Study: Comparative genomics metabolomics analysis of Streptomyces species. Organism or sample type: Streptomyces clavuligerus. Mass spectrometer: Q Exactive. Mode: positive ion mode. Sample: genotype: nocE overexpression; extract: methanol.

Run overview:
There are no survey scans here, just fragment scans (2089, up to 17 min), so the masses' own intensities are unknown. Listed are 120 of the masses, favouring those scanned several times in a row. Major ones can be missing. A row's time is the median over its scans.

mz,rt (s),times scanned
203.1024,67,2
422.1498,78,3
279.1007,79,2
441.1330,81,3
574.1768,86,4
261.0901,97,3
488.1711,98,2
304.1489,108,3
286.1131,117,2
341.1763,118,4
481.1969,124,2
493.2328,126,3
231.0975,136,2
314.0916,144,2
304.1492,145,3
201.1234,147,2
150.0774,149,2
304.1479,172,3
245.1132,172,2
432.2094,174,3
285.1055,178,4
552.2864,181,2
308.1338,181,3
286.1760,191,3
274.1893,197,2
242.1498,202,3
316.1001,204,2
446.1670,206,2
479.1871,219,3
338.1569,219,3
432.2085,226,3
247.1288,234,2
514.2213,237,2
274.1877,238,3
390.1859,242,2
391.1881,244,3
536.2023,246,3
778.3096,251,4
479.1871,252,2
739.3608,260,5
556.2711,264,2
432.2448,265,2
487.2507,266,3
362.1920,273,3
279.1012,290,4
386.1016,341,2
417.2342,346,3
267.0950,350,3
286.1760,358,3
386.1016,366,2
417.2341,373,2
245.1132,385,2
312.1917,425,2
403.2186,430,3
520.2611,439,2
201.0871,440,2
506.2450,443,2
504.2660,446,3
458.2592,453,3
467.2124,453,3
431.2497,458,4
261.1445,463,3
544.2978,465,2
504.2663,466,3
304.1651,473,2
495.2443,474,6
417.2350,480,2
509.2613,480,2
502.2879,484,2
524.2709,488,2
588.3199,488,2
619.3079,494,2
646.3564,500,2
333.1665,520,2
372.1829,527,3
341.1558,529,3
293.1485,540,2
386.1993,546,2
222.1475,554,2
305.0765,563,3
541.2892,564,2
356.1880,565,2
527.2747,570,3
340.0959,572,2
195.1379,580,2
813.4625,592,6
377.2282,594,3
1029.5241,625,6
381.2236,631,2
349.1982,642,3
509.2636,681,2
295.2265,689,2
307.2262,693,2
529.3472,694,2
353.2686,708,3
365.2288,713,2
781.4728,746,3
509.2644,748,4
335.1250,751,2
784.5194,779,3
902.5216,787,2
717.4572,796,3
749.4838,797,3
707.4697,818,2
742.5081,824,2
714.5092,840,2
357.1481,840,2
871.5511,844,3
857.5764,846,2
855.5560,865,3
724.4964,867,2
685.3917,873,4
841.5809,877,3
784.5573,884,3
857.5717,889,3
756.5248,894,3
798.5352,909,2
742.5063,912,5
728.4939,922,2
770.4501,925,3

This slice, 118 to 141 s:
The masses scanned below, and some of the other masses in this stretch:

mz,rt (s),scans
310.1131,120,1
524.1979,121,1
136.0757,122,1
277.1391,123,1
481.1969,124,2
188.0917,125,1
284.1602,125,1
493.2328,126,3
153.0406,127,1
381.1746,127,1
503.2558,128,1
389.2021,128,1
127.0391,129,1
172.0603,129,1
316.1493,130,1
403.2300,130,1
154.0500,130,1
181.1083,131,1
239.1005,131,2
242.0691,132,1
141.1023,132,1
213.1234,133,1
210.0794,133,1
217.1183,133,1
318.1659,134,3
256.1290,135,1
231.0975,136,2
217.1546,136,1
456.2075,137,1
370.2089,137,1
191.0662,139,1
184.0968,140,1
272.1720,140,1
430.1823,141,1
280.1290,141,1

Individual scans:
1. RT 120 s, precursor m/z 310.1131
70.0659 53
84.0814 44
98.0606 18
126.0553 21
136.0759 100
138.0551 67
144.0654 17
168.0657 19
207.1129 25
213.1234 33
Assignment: C11H20NO9+; most likely C11H19NO9 as [M+H]+. No structure assigned.
Peak formulas, by exact mass: 70.0659 C4H8N+ | 84.0814 C5H10N+ | 98.0606 C5H8NO+ | 126.0553 C6H8NO2+ | 136.0759 C8H10NO+ | 138.0551 C7H8NO2+ | 144.0654 C6H10NO3+ | 168.0657 C8H10NO3+

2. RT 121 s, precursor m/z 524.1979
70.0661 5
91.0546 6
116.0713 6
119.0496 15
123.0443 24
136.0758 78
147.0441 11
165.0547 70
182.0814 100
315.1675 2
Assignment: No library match. Ranked ion formulas (unconfirmed): C21H34NO14+, score 0.89. Assuming C21H34NO14+: fragments: 182.0814 C9H12NO3+, 165.0547 C9H9O3+, 147.0441 C9H7O2+, 123.0443 C7H7O2+, 119.0496 C8H7O+, 91.0546 C7H7+.

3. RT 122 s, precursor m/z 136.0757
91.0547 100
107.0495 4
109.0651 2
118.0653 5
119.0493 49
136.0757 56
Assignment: The ion is C8H10NO+.
Peak formulas, by exact mass: 91.0547 C7H7+ | 118.0653 C8H8N+ | 119.0493 C8H7O+ | 136.0757 C8H10NO+ (precursor)

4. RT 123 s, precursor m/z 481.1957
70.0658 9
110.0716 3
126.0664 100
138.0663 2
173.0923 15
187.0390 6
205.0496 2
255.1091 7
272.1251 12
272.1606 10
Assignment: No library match. No confident formula. Low-mass fragments fit 173.0923 C7H13N2O3+, 126.0664 C5H8N3O+, 70.0658 C4H8N+.

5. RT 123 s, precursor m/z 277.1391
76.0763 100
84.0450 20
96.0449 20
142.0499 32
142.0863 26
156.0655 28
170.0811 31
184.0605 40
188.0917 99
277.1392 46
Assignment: C11H21N2O6+; most likely C11H20N2O6 as [M+H]+. No structure assigned. Class: Carboxylic acids and derivatives.
Peak formulas, by exact mass: 76.0763 C3H10NO+ | 84.0450 C4H6NO+ | 96.0449 C5H6NO+ | 142.0499 C6H8NO3+ | 142.0863 C7H12NO2+ | 156.0655 C7H10NO3+ | 170.0811 C8H12NO3+ | 184.0605 C8H10NO4+ | 188.0917 C8H14NO4+ | 277.1392 C11H21N2O6+ (precursor)

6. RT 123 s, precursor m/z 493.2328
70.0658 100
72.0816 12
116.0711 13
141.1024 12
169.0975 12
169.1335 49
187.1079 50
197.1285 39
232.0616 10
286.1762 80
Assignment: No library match. No confident formula. Low-mass fragments fit 169.1335 C9H17N2O+, 169.0975 C8H13N2O2+, 141.1024 C7H13N2O+, 116.0711 C5H10NO2+, 70.0658 C4H8N+.

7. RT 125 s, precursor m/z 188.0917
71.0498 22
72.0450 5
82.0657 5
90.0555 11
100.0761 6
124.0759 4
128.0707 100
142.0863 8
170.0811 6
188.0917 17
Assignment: The ion is C8H14NO4+.
Peak formulas, by exact mass: 71.0498 C4H7O+ | 72.0450 C3H6NO+ | 82.0657 C5H8N+ | 90.0555 C3H8NO2+ | 100.0761 C5H10NO+ | 124.0759 C7H10NO+ | 128.0707 C6H10NO2+ | 142.0863 C7H12NO2+ | 170.0811 C8H12NO3+ | 188.0917 C8H14NO4+ (precursor)

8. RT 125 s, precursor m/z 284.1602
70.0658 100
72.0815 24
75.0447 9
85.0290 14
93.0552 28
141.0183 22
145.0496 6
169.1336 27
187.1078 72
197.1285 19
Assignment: C13H22N3O4+; most likely C13H21N3O4 as [M+H]+. No structure assigned.
Peak formulas, by exact mass: 70.0658 C4H8N+ | 72.0815 C4H10N+ | 75.0447 C3H7O2+ | 85.0290 C4H5O2+ | 93.0552 C3H9O3+ | 141.0183 C6H5O4+ | 145.0496 C6H9O4+ | 169.1336 C9H17N2O+ | 187.1078 C8H15N2O3+ | 197.1285 C10H17N2O2+

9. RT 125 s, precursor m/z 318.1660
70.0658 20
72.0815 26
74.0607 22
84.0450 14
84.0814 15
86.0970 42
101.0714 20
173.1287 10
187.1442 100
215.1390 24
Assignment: C13H24N3O6+; most likely C13H23N3O6 as [M+H]+. No structure assigned.
Peak formulas, by exact mass: 70.0658 C4H8N+ | 72.0815 C4H10N+ | 74.0607 C3H8NO+ | 84.0450 C4H6NO+ | 84.0814 C5H10N+ | 86.0970 C5H12N+ | 101.0714 C4H9N2O+ | 173.1287 C8H17N2O2+ | 187.1442 C9H19N2O2+ | 215.1390 C10H19N2O3+

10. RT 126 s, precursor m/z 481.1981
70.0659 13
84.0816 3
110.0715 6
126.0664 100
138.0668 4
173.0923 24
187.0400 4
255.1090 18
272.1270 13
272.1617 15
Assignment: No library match. No confident formula. Low-mass fragments fit 173.0923 C7H13N2O3+, 126.0664 C5H8N3O+, 110.0715 C5H8N3+, 70.0659 C4H8N+.

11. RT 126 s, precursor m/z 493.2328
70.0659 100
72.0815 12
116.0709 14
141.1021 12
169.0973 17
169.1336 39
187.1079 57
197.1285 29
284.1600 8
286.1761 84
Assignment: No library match. Ranked ion formulas (unconfirmed): C20H37N4O8S+, score 0.12. Low-mass fragments fit 169.1336 C9H17N2O+, 169.0973 C8H13N2O2+, 141.1021 C7H13N2O+, 116.0709 C5H10NO2+, 72.0815 C4H10N+, 70.0659 C4H8N+.

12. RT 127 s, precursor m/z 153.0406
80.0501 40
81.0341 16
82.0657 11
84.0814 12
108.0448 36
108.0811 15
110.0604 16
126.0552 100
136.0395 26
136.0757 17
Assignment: Best ion formula, uncertain: C5H5N4O2+. This scan alone may not settle the call. Much of the strong signal is not assigned to this ion.

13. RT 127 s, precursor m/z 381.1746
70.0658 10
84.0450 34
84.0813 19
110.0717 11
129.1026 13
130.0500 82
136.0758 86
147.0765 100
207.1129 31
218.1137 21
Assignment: Tentatively Tyr-Ala-Gln, CC(NC(=O)C(N)Cc1ccc(O)cc1)C(=O)NC(CCC(N)=O)C(=O)O or a related isomer (C17H24N4O6, [M+H]+).
Peak formulas, by exact mass: 70.0658 C4H8N+ | 84.0450 C4H6NO+ | 84.0813 C5H10N+ | 110.0717 C5H8N3+ | 129.1026 C6H13N2O+ | 130.0500 C5H8NO3+ | 136.0758 C8H10NO+ | 147.0765 C5H11N2O3+ | 207.1129 C11H15N2O2+ | 218.1137 C8H16N3O4+

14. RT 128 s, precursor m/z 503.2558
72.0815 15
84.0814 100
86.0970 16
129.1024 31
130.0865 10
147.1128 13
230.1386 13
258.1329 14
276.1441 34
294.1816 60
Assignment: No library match. Ranked ion formulas (unconfirmed): C18H39N4O12+, score 0.18. Low-mass fragments fit 147.1128 C6H15N2O2+, 130.0865 C6H12NO2+, 129.1024 C6H13N2O+, 86.0970 C5H12N+, 84.0814 C5H10N+, 72.0815 C4H10N+.

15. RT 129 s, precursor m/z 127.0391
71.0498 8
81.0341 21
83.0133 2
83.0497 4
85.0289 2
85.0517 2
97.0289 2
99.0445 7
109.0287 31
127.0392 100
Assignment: The ion is C6H7O3+.
Peak formulas, by exact mass: 71.0498 C4H7O+ | 81.0341 C5H5O+ | 83.0133 C4H3O2+ | 83.0497 C5H7O+ | 85.0289 C4H5O2+ | 97.0289 C5H5O2+ | 99.0445 C5H7O2+ | 109.0287 C6H5O2+ | 127.0392 C6H7O3+ (precursor)

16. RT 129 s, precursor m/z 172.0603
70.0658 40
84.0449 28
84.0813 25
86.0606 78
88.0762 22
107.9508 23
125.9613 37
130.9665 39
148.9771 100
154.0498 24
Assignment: The ion is C7H10NO4+.

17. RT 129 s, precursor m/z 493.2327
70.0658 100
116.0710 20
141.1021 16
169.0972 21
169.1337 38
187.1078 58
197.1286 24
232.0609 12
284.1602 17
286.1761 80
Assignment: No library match. Ranked ion formulas (unconfirmed): C20H37N4O8S+, score 0.12. Low-mass fragments fit 169.1337 C9H17N2O+, 169.0972 C8H13N2O2+, 141.1021 C7H13N2O+, 116.0710 C5H10NO2+, 70.0658 C4H8N+.

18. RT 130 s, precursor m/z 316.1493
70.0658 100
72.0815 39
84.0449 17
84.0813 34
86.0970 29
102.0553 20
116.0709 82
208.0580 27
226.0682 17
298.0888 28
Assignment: C13H22N3O6+; most likely C13H21N3O6 as [M+H]+. No structure assigned.
Peak formulas, by exact mass: 70.0658 C4H8N+ | 72.0815 C4H10N+ | 84.0449 C4H6NO+ | 84.0813 C5H10N+ | 86.0970 C5H12N+ | 102.0553 C4H8NO2+ | 116.0709 C5H10NO2+

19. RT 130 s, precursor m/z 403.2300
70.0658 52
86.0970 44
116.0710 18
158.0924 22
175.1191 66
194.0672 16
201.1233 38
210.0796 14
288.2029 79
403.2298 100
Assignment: Tentatively aspartylleucylarginine, CC(C)CC(NC(=O)C(N)CC(=O)O)C(=O)NC(CCCN=C(N)N)C(=O)O or a related isomer (C16H30N6O6, [M+H]+). Class: Polypeptides.
Peak formulas, by exact mass: 70.0658 C4H8N+ | 86.0970 C5H12N+ | 116.0710 C5H10NO2+ | 158.0924 C6H12N3O2+ | 175.1191 C6H15N4O2+ | 201.1233 C9H17N2O3+ | 210.0796 C13H10N2O+• | 288.2029 C12H26N5O3+ | 403.2298 C16H31N6O6+ (precursor)
Ranked candidates for C16H30N6O6 [M+H]+: 0.29 aspartylleucylarginine, CC(C)CC(NC(=O)C(N)CC(=O)O)C(=O)NC(CCCN=C(N)N)C(=O)O | 0.10 Asp-Ile-Arg, CCC(C)C(NC(=O)C(N)CC(=O)O)C(=O)NC(CCCN=C(N)N)C(=O)O | 0.61 none of these

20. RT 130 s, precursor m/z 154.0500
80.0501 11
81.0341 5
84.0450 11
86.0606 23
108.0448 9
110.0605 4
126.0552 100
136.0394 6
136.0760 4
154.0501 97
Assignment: The ion is C7H8NO3+. Class: Pyridines and derivatives.
Peak formulas, by exact mass: 80.0501 C5H6N+ | 81.0341 C5H5O+ | 84.0450 C4H6NO+ | 108.0448 C6H6NO+ | 110.0605 C6H8NO+ | 126.0552 C6H8NO2+ | 136.0394 C7H6NO2+ | 154.0501 C7H8NO3+ (precursor)

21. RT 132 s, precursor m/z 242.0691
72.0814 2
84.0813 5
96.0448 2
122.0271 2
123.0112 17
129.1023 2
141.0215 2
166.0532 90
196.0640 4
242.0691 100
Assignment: C7H16NO6S+; most likely C7H15NO6S as [M+H]+. No structure assigned. Class: Organic sulfonic acids and derivatives.
Peak formulas, by exact mass: 84.0813 C5H10N+ | 123.0112 C3H7O3S+ | 166.0532 C5H12NO3S+ | 196.0640 C6H14NO4S+ | 242.0691 C7H16NO6S+ (precursor)

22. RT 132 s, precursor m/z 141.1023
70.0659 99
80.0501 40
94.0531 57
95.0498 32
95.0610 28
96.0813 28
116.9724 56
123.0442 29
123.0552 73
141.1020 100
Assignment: The ion is C7H13N2O+.
Peak formulas, by exact mass: 70.0659 C4H8N+ | 80.0501 C5H6N+ | 94.0531 C5H6N2+• | 95.0498 C6H7O+ | 95.0610 C5H7N2+ | 96.0813 C6H10N+ | 141.1020 C7H13N2O+ (precursor)

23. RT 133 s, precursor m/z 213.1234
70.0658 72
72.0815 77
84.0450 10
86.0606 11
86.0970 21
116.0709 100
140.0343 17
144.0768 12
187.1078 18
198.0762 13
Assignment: The ion is C10H17N2O3+. Class: Carboxylic acids and derivatives.
Peak formulas, by exact mass: 70.0658 C4H8N+ | 72.0815 C4H10N+ | 84.0450 C4H6NO+ | 86.0606 C4H8NO+ | 86.0970 C5H12N+ | 116.0709 C5H10NO2+ | 140.0343 C6H6NO3+ | 187.1078 C8H15N2O3+

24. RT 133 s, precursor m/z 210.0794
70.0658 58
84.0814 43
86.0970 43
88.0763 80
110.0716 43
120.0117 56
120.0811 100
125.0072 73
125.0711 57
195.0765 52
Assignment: Best ion formula, uncertain: C7H16NO4S+.

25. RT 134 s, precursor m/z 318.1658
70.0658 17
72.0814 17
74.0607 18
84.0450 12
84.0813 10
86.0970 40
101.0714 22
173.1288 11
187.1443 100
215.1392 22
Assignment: C13H24N3O6+; most likely C13H23N3O6 as [M+H]+. No structure assigned.
Peak formulas, by exact mass: 70.0658 C4H8N+ | 72.0814 C4H10N+ | 74.0607 C3H8NO+ | 84.0450 C4H6NO+ | 84.0813 C5H10N+ | 86.0970 C5H12N+ | 101.0714 C4H9N2O+ | 173.1288 C8H17N2O2+ | 187.1443 C9H19N2O2+ | 215.1392 C10H19N2O3+

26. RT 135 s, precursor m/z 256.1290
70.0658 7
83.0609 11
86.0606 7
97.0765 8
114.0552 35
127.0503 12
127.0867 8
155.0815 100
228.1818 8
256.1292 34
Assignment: The ion is C11H18N3O4+. Class: Carboxylic acids and derivatives.
Peak formulas, by exact mass: 70.0658 C4H8N+ | 83.0609 C4H7N2+ | 86.0606 C4H8NO+ | 97.0765 C5H9N2+ | 114.0552 C5H8NO2+ | 127.0503 C5H7N2O2+ | 127.0867 C6H11N2O+ | 155.0815 C7H11N2O2+ | 256.1292 C11H18N3O4+ (precursor)

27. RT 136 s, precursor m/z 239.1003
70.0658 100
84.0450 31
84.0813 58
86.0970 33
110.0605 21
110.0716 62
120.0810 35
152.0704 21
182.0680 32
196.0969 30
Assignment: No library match. No confident formula. Low-mass fragments fit 110.0716 C5H8N3+, 110.0605 C6H8NO+, 86.0970 C5H12N+, 84.0813 C5H10N+, 84.0450 C4H6NO+, 70.0658 C4H8N+.

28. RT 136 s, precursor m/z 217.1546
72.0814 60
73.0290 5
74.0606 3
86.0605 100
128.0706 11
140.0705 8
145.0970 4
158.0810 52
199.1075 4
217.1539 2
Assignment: C10H21N2O3+; most likely C10H20N2O3 as [M+H]+. No structure assigned. Class: Carboxylic acids and derivatives.
Peak formulas, by exact mass: 72.0814 C4H10N+ | 73.0290 C3H5O2+ | 86.0605 C4H8NO+ | 128.0706 C6H10NO2+ | 140.0705 C7H10NO2+ | 158.0810 C7H12NO3+ | 217.1539 C10H21N2O3+ (precursor)

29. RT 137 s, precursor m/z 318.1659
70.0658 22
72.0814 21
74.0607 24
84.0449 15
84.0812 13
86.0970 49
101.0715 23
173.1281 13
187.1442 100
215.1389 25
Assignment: C13H24N3O6+; most likely C13H23N3O6 as [M+H]+. No structure assigned.
Peak formulas, by exact mass: 70.0658 C4H8N+ | 72.0814 C4H10N+ | 74.0607 C3H8NO+ | 84.0449 C4H6NO+ | 84.0812 C5H10N+ | 86.0970 C5H12N+ | 101.0715 C4H9N2O+ | 173.1281 C8H17N2O2+ | 187.1442 C9H19N2O2+ | 215.1389 C10H19N2O3+

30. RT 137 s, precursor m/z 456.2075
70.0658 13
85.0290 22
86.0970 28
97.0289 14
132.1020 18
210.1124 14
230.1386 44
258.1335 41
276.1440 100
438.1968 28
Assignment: The ion is C18H34NO12+.
Peak formulas, by exact mass: 70.0658 C4H8N+ | 85.0290 C4H5O2+ | 86.0970 C5H12N+ | 97.0289 C5H5O2+ | 132.1020 C6H14NO2+ | 210.1124 C11H16NO3+ | 230.1386 C11H20NO4+ | 258.1335 C12H20NO5+ | 276.1440 C12H22NO6+ | 438.1968 C18H32NO11+

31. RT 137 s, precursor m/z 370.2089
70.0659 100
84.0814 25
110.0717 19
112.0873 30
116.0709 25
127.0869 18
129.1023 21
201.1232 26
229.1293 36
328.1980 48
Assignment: Best ion formula, uncertain: C16H28N5O5+. This spectrum alone may not be enough to confirm it.
Peak formulas, by exact mass: 70.0659 C4H8N+ | 84.0814 C5H10N+ | 110.0717 C5H8N3+ | 112.0873 C5H10N3+ | 116.0709 C5H10NO2+ | 127.0869 C6H11N2O+ | 129.1023 C6H13N2O+ | 201.1232 C9H17N2O3+ | 229.1293 C9H17N4O3+ | 328.1980 C14H26N5O4+

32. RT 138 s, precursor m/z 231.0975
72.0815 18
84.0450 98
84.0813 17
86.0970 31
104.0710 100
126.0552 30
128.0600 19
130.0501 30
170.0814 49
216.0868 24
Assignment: The ion is C9H15N2O5+.
Peak formulas, by exact mass: 72.0815 C4H10N+ | 84.0450 C4H6NO+ | 84.0813 C5H10N+ | 86.0970 C5H12N+ | 104.0710 C4H10NO2+ | 126.0552 C6H8NO2+ | 130.0501 C5H8NO3+ | 170.0814 C8H12NO3+

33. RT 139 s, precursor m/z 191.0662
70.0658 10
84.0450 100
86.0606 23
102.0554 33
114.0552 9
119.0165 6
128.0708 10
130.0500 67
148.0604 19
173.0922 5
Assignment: C6H11N2O5+; most likely C6H10N2O5 as [M+H]+. No structure assigned. Class: Carboxylic acids and derivatives.
Peak formulas, by exact mass: 70.0658 C4H8N+ | 84.0450 C4H6NO+ | 86.0606 C4H8NO+ | 102.0554 C4H8NO2+ | 114.0552 C5H8NO2+ | 130.0500 C5H8NO3+ | 148.0604 C5H10NO4+
Ranked candidates for C6H10N2O5 [M+H]+: 0.44 N-carbamyl-glutamine, NC(=O)NC(CCC(=O)O)C(=O)O | 0.04 2-amino-5-carbamoyloxy-5-oxopentanoic acid, NC(=O)OC(=O)CCC(N)C(=O)O | 0.52 none of these

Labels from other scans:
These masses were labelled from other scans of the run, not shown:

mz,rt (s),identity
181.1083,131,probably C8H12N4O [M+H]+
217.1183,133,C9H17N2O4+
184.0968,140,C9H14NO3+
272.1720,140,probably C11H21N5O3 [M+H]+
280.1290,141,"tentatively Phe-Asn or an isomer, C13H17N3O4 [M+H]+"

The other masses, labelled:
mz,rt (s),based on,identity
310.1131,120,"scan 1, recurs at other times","probably C11H19NO9 [M+H]+ (perhaps background, or a peak's tail)"
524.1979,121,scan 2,unknown
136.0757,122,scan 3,C8H10NO+
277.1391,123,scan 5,probably C11H20N2O6 [M+H]+
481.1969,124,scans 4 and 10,unknown
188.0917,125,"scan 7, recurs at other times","C8H14NO4+ (perhaps background, or a peak's tail)"
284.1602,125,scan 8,probably C13H21N3O4 [M+H]+
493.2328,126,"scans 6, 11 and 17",unknown
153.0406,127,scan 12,tentatively C5H5N4O2+ (the spectrum may be mixed)
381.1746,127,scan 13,"tentatively Tyr-Ala-Gln or an isomer, C17H24N4O6 [M+H]+"
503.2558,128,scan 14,unknown
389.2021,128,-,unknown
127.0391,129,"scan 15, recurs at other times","C6H7O3+ (perhaps background, or a peak's tail)"
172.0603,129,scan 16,probably C7H10NO4+
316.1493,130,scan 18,probably C13H21N3O6 [M+H]+
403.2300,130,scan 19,"tentatively aspartylleucylarginine or an isomer, C16H30N6O6 [M+H]+"
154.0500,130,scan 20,C7H8NO3+
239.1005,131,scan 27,unknown
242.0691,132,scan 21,probably C7H15NO6S [M+H]+
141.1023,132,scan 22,C7H13N2O+
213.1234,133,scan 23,C10H17N2O3+
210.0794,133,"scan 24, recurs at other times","tentatively C7H16NO4S+ (perhaps background, or a peak's tail)"
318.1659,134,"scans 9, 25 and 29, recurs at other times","probably C13H23N3O6 [M+H]+ (perhaps background, or a peak's tail)"
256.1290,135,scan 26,C11H18N3O4+
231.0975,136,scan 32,C9H15N2O5+
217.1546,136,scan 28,probably C10H20N2O3 [M+H]+
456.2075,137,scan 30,C18H34NO12+
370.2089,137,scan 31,tentatively C16H28N5O5+
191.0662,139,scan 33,probably C6H10N2O5 [M+H]+
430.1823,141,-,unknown